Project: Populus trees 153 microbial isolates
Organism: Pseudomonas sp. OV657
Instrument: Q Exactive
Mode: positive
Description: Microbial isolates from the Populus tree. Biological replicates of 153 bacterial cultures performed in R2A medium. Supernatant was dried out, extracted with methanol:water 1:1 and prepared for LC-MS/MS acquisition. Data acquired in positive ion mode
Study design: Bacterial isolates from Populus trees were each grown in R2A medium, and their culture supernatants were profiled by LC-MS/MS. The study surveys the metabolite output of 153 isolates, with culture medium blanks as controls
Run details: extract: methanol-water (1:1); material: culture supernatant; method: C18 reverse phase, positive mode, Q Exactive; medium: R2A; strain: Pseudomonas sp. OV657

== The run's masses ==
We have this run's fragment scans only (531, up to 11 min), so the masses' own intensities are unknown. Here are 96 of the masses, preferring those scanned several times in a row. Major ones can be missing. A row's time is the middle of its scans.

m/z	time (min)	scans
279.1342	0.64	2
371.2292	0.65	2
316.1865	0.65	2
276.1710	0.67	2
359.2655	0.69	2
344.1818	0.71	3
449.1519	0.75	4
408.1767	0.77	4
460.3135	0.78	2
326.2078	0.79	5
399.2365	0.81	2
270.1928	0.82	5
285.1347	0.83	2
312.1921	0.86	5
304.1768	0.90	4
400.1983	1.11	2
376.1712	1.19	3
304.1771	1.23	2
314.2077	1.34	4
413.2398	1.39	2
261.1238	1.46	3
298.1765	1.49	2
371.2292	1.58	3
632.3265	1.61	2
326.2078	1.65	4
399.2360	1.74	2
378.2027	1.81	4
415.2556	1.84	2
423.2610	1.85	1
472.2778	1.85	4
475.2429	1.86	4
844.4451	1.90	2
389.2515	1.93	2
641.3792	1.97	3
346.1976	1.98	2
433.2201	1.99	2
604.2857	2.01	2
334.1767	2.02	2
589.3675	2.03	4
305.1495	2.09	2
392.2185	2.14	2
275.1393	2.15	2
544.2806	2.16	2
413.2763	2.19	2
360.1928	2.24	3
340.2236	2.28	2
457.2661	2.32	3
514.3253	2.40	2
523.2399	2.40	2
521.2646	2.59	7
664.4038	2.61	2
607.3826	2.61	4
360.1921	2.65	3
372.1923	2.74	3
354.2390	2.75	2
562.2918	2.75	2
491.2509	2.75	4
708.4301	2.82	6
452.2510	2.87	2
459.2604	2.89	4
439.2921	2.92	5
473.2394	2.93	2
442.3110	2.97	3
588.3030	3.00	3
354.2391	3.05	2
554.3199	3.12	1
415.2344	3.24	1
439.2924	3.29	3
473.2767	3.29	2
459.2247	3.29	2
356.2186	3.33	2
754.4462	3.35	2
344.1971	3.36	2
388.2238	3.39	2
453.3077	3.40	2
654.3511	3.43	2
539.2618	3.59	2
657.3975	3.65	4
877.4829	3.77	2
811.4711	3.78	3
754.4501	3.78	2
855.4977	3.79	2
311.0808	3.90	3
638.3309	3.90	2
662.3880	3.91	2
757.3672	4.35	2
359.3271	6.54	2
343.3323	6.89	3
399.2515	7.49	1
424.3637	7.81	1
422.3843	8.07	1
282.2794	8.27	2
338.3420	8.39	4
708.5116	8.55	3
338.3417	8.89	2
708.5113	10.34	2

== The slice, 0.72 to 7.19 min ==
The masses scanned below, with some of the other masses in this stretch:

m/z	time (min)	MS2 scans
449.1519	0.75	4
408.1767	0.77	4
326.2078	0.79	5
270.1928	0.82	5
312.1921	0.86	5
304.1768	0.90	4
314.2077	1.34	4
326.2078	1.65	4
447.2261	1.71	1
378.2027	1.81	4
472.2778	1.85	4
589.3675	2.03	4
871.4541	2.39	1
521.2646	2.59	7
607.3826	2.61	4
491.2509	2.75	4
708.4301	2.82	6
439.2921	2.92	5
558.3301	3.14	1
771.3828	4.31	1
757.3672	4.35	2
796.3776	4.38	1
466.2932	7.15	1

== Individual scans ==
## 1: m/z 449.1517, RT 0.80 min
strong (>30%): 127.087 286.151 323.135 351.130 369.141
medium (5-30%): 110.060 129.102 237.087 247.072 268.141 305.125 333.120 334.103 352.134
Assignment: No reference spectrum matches. No confident formula. Low-mass fragments fit 127.087 C6H11N2O+, 110.060 C6H8NO+.

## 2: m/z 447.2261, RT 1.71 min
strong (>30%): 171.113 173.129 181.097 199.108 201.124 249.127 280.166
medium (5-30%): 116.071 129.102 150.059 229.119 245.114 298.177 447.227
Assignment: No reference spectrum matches. No confident formula. Low-mass fragments fit 173.129 C8H17N2O2+, 171.113 C8H15N2O2+, 116.071 C5H10NO2+.

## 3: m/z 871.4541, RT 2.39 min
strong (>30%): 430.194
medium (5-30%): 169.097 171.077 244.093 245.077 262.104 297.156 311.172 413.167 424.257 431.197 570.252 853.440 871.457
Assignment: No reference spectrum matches. No confident formula. Low-mass fragments fit 171.077 C7H11N2O3+, 169.097 C8H13N2O2+.

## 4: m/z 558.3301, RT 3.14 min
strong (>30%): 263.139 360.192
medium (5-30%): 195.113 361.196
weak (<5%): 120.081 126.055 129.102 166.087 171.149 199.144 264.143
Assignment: [M+H]+ of C29H43N5O6; probably CC(C)C(N)C(=O)NC(C(=O)N1CCCC1C(=O)N1CCCC1C(=O)NC(Cc1ccccc1)C(=O)O)C(C)C or a near isomer.
Peak assignments: m/z 360.192 C19H26N3O4+ (loss of C10H18N2O2); m/z 263.139 C14H19N2O3+; m/z 195.113 C10H15N2O2+

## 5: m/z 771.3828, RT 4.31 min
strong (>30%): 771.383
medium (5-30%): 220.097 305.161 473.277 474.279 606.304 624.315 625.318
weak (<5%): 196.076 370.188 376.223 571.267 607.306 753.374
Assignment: [M+H]+ of C40H50N8O8; a weak lead is Deoxykasumigamide, NC(N)=NCCCC(NC(=O)CC(O)C(Cc1c[nH]c2ccccc12)NC(=O)CCNC(=O)C(O)Cc1ccccc1)C(=O)NC(Cc1ccccc1)C(=O)O or something close to it.
Peak assignments: m/z 771.383 C40H51N8O8+ (precursor); m/z 753.374 C40H49N8O7+ (loss of H2O); m/z 624.315 C31H42N7O7+ (loss of C9H9NO); m/z 606.304 C31H40N7O6+ (loss of C9H11NO2); m/z 571.267 C31H35N6O5+; m/z 376.223 C20H30N3O4+; m/z 370.188 C19H24N5O3+; m/z 305.161 C15H21N4O3+; m/z 220.097 C12H14NO3+; m/z 196.076 C13H10NO+
Ranked candidates for C40H50N8O8 [M+H]+: Deoxykasumigamide, NC(N)=NCCCC(NC(=O)CC(O)C(Cc1c[nH]c2ccccc12)NC(=O)CCNC(=O)C(O)Cc1ccccc1)C(=O)NC(Cc1ccccc1)C(=O)O 0.37; something else 0.63

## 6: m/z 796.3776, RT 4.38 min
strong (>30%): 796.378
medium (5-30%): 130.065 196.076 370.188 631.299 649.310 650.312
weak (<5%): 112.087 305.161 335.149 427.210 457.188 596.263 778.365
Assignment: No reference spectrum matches. No confident formula. Low-mass fragments fit 130.065 C9H8N+, 112.087 C5H10N3+. Possible markers: 130.065 (indole methylene).

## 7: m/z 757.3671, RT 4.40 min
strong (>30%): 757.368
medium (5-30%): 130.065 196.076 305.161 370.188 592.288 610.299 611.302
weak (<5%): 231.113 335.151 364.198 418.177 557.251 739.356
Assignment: Likely formula C39H48N8O8 ([M+H]+, ion C39H49N8O8+).
Peak assignments: m/z 757.368 C39H49N8O8+ (precursor); m/z 739.356 C39H47N8O7+ (loss of H2O); m/z 610.299 C30H40N7O7+ (loss of C9H9NO); m/z 592.288 C30H38N7O6+ (loss of C9H11NO2); m/z 557.251 C30H33N6O5+; m/z 305.161 C15H21N4O3+; m/z 231.113 C13H15N2O2+; m/z 196.076 C13H10NO+; m/z 130.065 C9H8N+

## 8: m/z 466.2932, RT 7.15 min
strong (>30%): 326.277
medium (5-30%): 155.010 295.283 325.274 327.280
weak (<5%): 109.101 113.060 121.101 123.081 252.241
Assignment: Ion formula C22H45NO7P+; adduct and structure open.

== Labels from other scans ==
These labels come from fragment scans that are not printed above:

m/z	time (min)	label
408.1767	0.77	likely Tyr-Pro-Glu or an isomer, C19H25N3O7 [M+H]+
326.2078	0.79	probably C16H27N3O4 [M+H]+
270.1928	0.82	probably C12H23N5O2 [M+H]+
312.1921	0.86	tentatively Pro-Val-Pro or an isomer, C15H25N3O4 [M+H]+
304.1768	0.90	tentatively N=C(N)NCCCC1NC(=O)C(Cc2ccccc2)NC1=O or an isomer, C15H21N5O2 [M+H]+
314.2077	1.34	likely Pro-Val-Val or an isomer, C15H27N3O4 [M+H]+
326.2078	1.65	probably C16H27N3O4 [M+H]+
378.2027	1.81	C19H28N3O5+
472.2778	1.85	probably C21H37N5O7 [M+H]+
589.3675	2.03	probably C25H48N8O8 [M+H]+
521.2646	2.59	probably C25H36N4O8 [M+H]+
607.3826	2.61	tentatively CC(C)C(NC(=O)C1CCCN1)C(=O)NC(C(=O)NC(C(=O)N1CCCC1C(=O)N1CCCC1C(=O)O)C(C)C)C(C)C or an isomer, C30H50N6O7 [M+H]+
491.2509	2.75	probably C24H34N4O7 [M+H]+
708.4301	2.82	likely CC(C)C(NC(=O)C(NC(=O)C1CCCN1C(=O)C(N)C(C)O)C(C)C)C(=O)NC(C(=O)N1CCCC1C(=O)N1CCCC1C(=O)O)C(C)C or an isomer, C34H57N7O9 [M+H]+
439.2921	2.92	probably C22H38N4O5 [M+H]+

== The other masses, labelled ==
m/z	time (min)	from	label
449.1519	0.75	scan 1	unknown
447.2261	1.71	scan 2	unknown
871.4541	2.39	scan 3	unknown
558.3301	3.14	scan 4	likely CC(C)C(N)C(=O)NC(C(=O)N1CCCC1C(=O)N1CCCC1C(=O)NC(Cc1ccccc1)C(=O)O)C(C)C or an isomer, C29H43N5O6 [M+H]+
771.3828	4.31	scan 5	tentatively Deoxykasumigamide or an isomer, C40H50N8O8 [M+H]+
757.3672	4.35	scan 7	probably C39H48N8O8 [M+H]+
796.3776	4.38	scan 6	unknown
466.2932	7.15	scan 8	probably C22H45NO7P+